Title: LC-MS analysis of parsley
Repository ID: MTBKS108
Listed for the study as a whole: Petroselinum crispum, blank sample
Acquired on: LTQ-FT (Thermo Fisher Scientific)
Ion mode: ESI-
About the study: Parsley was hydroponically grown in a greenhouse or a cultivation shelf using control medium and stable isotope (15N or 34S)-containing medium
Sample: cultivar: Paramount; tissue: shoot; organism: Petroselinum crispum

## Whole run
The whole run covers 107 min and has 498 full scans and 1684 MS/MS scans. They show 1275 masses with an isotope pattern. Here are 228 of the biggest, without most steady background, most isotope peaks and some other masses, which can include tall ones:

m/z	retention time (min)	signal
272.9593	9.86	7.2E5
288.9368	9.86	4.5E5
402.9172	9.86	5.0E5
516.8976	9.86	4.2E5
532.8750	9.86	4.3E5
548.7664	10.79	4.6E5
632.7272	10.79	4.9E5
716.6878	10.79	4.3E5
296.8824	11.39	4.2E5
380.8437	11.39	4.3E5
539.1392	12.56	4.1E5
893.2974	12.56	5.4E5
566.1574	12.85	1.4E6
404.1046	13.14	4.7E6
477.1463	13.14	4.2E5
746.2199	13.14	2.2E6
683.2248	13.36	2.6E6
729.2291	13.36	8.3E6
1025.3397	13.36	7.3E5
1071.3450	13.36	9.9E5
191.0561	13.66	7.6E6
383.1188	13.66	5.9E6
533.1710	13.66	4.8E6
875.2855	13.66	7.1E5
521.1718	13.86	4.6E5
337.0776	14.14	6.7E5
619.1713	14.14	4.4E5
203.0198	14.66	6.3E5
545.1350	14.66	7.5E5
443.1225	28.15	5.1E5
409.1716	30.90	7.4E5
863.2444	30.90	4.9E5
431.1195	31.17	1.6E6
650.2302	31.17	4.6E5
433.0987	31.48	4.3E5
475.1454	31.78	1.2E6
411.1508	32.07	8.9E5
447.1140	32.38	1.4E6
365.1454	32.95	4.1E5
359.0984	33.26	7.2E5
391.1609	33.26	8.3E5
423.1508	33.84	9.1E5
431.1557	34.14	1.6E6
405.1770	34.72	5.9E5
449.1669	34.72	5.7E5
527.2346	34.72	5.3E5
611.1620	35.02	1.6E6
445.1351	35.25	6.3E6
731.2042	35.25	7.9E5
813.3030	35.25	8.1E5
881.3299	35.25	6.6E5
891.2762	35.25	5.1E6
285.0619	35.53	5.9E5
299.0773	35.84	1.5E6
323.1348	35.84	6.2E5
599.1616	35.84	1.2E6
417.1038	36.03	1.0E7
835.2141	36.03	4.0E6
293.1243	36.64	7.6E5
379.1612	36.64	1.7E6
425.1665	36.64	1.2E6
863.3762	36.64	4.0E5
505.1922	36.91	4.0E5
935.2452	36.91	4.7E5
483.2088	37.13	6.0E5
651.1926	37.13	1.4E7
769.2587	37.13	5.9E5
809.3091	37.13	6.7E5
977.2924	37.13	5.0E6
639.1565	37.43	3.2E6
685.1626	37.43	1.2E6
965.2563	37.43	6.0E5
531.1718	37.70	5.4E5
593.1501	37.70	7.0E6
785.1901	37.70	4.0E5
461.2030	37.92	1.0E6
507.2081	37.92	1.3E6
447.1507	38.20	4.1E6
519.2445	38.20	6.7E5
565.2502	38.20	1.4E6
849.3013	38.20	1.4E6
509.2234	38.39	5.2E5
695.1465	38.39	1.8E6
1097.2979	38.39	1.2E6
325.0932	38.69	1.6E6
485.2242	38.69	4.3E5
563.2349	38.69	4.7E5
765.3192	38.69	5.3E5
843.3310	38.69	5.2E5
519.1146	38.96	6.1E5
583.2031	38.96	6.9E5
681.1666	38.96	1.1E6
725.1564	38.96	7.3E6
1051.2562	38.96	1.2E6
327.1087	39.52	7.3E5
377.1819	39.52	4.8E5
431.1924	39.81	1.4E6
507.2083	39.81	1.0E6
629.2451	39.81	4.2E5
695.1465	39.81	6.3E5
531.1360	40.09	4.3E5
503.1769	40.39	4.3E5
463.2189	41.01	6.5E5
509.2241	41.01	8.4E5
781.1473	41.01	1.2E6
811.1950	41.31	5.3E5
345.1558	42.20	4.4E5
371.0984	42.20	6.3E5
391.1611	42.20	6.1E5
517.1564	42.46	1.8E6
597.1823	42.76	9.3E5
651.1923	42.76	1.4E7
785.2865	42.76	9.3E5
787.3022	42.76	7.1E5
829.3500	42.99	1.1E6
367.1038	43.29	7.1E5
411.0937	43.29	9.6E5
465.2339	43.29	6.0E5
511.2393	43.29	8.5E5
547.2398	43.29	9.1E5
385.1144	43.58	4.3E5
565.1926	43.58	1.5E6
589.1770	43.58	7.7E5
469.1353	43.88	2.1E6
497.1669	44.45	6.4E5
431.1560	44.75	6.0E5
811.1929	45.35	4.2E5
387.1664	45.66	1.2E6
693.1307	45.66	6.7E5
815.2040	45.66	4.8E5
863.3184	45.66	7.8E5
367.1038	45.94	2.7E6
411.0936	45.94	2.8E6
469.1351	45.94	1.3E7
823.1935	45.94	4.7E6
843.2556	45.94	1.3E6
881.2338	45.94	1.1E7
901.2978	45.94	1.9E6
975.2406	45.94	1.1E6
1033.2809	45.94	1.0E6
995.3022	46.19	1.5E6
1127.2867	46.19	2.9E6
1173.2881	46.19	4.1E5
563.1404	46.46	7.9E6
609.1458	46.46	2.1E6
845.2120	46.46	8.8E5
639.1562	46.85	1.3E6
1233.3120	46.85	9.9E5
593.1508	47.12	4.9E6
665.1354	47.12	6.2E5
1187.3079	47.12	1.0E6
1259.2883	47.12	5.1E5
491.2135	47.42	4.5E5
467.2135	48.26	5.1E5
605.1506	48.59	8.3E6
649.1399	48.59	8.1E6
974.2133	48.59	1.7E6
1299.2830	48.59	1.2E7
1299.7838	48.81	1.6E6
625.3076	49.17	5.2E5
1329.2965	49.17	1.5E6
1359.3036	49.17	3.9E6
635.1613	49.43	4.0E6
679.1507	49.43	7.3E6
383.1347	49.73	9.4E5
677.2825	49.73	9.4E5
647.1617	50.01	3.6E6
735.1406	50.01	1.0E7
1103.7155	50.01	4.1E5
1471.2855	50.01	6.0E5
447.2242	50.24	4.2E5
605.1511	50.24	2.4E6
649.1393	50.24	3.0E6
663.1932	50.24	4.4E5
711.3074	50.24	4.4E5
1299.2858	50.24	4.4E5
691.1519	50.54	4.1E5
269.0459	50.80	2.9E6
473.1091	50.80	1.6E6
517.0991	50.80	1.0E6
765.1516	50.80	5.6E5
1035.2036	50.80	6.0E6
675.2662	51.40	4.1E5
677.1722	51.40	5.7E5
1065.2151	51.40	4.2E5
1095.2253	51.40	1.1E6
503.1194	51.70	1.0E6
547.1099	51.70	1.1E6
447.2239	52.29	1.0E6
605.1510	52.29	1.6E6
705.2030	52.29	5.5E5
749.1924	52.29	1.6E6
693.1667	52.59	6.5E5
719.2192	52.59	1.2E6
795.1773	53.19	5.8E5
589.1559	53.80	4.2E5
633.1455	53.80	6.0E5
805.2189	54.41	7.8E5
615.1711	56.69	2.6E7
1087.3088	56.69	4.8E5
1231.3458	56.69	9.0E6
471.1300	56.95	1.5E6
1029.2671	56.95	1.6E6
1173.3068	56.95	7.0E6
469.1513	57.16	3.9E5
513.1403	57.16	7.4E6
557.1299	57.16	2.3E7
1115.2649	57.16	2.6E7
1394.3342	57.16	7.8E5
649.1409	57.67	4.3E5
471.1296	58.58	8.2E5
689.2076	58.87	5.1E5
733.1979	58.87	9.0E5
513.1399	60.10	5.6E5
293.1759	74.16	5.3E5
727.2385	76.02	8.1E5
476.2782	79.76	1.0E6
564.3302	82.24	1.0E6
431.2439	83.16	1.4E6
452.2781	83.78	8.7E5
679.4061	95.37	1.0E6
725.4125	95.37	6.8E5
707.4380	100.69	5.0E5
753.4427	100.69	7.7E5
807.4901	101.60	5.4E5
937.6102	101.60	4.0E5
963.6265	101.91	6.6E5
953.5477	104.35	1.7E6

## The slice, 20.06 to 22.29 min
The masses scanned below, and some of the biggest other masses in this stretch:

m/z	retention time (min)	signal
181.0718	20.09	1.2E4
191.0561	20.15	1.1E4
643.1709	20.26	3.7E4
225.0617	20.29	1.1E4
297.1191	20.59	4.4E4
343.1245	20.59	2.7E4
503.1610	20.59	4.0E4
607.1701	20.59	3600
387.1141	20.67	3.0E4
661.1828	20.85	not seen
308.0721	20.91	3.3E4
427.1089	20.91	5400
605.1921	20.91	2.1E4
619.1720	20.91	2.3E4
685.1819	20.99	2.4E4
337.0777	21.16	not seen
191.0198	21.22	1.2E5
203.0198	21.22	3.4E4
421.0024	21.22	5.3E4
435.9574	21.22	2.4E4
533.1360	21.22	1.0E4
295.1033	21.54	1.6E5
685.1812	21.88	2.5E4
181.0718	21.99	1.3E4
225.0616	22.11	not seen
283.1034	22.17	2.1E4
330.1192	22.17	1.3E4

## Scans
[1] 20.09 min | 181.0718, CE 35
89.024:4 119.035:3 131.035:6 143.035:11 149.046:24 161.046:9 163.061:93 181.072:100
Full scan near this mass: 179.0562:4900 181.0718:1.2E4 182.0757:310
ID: [M-H]- of C6H14O6; probably Mannitol, OCC(O)C(O)C(O)C(O)CO or a near isomer. Likely class: Organooxygen compounds.
Annotated peaks:
  131.035 C5H7O4-
  149.046 C5H9O5-
  163.061 C6H11O5-
  181.072 C6H13O6- precursor

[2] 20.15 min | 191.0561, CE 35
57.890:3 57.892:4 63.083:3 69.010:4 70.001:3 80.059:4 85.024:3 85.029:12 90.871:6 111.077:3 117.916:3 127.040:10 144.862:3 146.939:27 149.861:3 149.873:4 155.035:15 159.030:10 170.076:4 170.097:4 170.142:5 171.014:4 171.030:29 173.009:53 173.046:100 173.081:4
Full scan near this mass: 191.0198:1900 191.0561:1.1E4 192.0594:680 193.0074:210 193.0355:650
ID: [M-H]- of C7H12O6; best candidate, uncertain: Quinic acid, O=C(O)C1(O)CC(O)C(O)C(O)C1.
Annotated peaks:
  85.029 C4H5O2-
  127.040 C6H7O3-
  155.035 C7H7O4-
  159.030 C6H7O5-
  173.046 C7H9O5-
Ranked candidates for C7H12O6 [M-H]-:
  Quinic acid, O=C(O)C1(O)CC(O)C(O)C(O)C1 56%
  2-epi-5-epi-valiolone, O=C1CC(O)(CO)C(O)C(O)C1O 4%
  none of these 40%

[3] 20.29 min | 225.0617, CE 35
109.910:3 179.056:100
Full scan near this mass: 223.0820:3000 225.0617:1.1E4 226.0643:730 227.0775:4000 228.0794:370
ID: Composition C7H13O8-; not identified further.
Annotated peaks:
  179.056 C6H11O6-

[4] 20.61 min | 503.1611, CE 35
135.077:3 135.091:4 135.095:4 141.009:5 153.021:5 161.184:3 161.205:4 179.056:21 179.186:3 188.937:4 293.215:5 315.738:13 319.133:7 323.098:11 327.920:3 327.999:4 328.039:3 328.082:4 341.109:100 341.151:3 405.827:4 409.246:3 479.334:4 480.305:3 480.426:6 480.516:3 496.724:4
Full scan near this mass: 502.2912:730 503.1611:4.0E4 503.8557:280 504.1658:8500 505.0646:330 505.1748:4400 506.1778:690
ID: C18H31O16-; most likely C18H32O16 as [M-H]-. No structure assigned.
Annotated peaks:
  179.056 C6H11O6-
  323.098 C12H19O10-
  341.109 C12H21O11-
Ranked candidates for C18H32O16 [M-H]-:
  Melezitose, OCC1OC(OC2C(O)C(CO)OC2(CO)OC2OC(CO)C(O)C(O)C2O)C(O)C(O)C1O 24%
  Inulotriose, O=C(COC1(COC2(CO)OC(CO)C(O)C2O)OC(CO)C(O)C1O)C(O)C(O)C(O)CO 14%
  O=CC(OC1OC(CO)C(O)C(O)C1O)C(OC1OC(CO)C(O)C(O)C1O)C(O)C(O)CO 5%
  maltotriulose, OCC1OC(OC2C(CO)OC(OC3C(CO)OC(O)(CO)C3O)C(O)C2O)C(O)C(O)C1O 4%
  umbelliferose, OCC1OC(OC2C(OC3(CO)OC(CO)C(O)C3O)OC(CO)C(O)C2O)C(O)C(O)C1O 3%
  none of these 50%

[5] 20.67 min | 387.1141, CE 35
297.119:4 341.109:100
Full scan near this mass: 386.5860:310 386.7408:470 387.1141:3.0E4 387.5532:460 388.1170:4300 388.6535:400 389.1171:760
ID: Composition C13H23O13-; not identified further.
Annotated peaks:
  297.119 C11H21O9-
  341.109 C12H21O11-

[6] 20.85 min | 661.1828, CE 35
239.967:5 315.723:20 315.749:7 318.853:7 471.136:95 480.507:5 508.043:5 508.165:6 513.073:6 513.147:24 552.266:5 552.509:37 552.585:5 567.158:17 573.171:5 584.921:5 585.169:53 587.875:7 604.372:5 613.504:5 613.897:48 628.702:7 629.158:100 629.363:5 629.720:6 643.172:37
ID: Best ion formula, uncertain: C24H37O21-.
Annotated peaks:
  471.136 C17H27O15-
  513.073 C17H21O18-
  513.147 C19H29O16-
  567.158 C22H31O17-
  585.169 C22H33O18-
  629.158 C23H33O20-
  643.172 C24H35O20-

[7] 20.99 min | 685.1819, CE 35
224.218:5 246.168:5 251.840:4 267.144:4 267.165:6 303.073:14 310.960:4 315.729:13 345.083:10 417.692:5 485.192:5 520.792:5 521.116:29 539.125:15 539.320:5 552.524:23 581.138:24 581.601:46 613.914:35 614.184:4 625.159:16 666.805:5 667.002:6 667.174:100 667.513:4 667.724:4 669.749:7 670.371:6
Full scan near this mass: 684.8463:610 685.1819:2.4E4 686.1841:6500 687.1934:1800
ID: Losses from the precursor: C2H4O2 to 625.159, C6H10O4 to 539.125.

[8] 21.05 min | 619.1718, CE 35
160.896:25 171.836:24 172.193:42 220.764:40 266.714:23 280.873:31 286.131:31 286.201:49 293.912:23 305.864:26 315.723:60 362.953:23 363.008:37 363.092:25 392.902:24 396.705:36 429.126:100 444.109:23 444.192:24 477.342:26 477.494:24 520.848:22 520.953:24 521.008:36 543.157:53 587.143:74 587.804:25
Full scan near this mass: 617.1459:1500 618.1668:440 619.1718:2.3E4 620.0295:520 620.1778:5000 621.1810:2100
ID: Best ion formula, uncertain: C22H35O20-. Some main peaks are unassigned, so the spectrum may be mixed.

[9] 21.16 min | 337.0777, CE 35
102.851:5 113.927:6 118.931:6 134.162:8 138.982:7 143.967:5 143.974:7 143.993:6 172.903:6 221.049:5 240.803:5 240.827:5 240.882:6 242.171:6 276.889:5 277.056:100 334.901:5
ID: Composition C12H17O11-; not identified further. Likely class: Fatty Acyls.
Annotated peaks:
  277.056 C10H13O9-

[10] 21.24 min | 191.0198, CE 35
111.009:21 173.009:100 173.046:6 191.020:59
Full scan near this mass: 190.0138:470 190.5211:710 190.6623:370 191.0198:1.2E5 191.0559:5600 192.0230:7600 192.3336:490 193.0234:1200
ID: Likely inorganic or metal-containing ion. A better scan would help confirm this.

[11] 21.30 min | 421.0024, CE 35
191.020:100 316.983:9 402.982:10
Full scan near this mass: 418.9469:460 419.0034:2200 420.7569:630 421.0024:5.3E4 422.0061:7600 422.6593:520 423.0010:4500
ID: Candidate ion formulas, none certain: C15H13BrF3N2O4- 0.89. If right, neutral C15H14BrF3N2O4, [M-H]-.

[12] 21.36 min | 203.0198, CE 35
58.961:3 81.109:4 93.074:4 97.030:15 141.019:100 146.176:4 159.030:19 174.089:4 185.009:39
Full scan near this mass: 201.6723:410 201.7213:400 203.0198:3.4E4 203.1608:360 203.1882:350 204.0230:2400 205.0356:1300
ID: Losses from the precursor: H2O to 185.009, CO2 to 159.030. Candidate ion formulas, none certain: C7H7O7- 0.97. If right, neutral C7H8O7, [M-H]-. Assuming C7H7O7-: fragment formulas: 185.009 C7H5O6-, 159.030 C6H7O5-, 141.019 C6H5O4-, 97.030 C5H5O2-.

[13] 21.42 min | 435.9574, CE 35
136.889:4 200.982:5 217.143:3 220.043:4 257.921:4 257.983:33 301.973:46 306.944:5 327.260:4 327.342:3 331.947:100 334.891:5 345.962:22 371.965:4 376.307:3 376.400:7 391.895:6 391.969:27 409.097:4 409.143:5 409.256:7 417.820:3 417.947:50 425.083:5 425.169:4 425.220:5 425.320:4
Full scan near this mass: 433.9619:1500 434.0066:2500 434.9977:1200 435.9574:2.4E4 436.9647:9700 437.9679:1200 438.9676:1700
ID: Likely inorganic or metal-containing ion.

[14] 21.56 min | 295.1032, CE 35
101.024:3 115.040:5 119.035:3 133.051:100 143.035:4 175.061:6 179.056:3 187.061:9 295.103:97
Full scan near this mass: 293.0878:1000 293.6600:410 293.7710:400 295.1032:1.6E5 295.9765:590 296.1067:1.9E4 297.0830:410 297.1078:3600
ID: Composition C11H19O9-; not identified further.
Annotated peaks:
  115.040 C5H7O3-
  133.051 C5H9O4-
  175.061 C7H11O5-
  187.061 C8H11O5-
  295.103 C11H19O9- precursor

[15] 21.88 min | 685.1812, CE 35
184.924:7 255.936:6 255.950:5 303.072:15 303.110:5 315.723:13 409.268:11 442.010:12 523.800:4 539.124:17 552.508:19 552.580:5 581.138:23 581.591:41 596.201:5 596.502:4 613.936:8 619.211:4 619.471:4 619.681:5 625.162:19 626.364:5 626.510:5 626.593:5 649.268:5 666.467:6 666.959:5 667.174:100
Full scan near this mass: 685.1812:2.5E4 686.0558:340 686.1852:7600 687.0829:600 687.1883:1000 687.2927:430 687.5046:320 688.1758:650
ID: Losses from the precursor: C2H4O2 to 625.162, C6H10O4 to 539.124.

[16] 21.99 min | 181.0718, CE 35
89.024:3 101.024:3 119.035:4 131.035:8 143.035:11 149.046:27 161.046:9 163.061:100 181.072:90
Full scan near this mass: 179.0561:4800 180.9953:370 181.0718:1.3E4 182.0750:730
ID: [M-H]- of C6H14O6; probably Mannitol, OCC(O)C(O)C(O)C(O)CO or a near isomer. Likely class: Organooxygen compounds.
Annotated peaks:
  119.035 C4H7O4-
  131.035 C5H7O4-
  149.046 C5H9O5-
  163.061 C6H11O5-
  181.072 C6H13O6- precursor

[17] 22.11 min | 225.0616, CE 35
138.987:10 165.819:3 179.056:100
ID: Composition C7H13O8-; not identified further.
Annotated peaks:
  179.056 C6H11O6-

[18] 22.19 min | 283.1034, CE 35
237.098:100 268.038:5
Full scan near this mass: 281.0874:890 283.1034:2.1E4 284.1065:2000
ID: Composition C10H19O9-; not identified further.
Annotated peaks:
  237.098 C9H17O7-

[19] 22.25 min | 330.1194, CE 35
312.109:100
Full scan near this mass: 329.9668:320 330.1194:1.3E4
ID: Composition C14H20NO8-; not identified further. Likely class: Carboxylic acids and derivatives.
Annotated peaks:
  312.109 C14H18NO7-

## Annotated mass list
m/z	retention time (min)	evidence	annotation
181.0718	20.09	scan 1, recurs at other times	likely Mannitol or an isomer, C6H14O6 [M-H]- (perhaps background, or a peak's tail)
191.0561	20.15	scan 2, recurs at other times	tentatively Quinic acid, C7H12O6 [M-H]- (perhaps background, or a peak's tail)
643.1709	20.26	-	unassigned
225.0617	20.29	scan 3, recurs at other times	C7H13O8- (perhaps background, or a peak's tail)
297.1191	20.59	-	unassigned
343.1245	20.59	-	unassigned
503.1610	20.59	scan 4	probably C18H32O16 [M-H]-
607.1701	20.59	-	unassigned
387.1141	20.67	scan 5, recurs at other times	C13H23O13- (perhaps background, or a peak's tail)
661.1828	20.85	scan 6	tentatively C24H37O21- (not in the survey scan, so doubtful)
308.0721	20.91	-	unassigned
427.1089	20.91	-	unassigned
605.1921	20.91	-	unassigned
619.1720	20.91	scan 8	tentatively C22H35O20- (the spectrum may be mixed)
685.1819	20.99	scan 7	unassigned
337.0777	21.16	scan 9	C12H17O11- (not in the survey scan, so doubtful)
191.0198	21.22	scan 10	probably an inorganic or metal-containing ion
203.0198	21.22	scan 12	unassigned
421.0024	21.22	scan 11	unassigned
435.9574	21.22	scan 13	probably an inorganic or metal-containing ion
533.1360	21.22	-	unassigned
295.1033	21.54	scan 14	C11H19O9-
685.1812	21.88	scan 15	unassigned
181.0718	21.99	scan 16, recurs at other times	likely Mannitol or an isomer, C6H14O6 [M-H]- (perhaps background, or a peak's tail)
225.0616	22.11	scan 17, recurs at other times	C7H13O8- (not in the survey scan, so doubtful) (perhaps background, or a peak's tail)
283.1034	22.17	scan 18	C10H19O9-
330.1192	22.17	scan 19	C14H20NO8-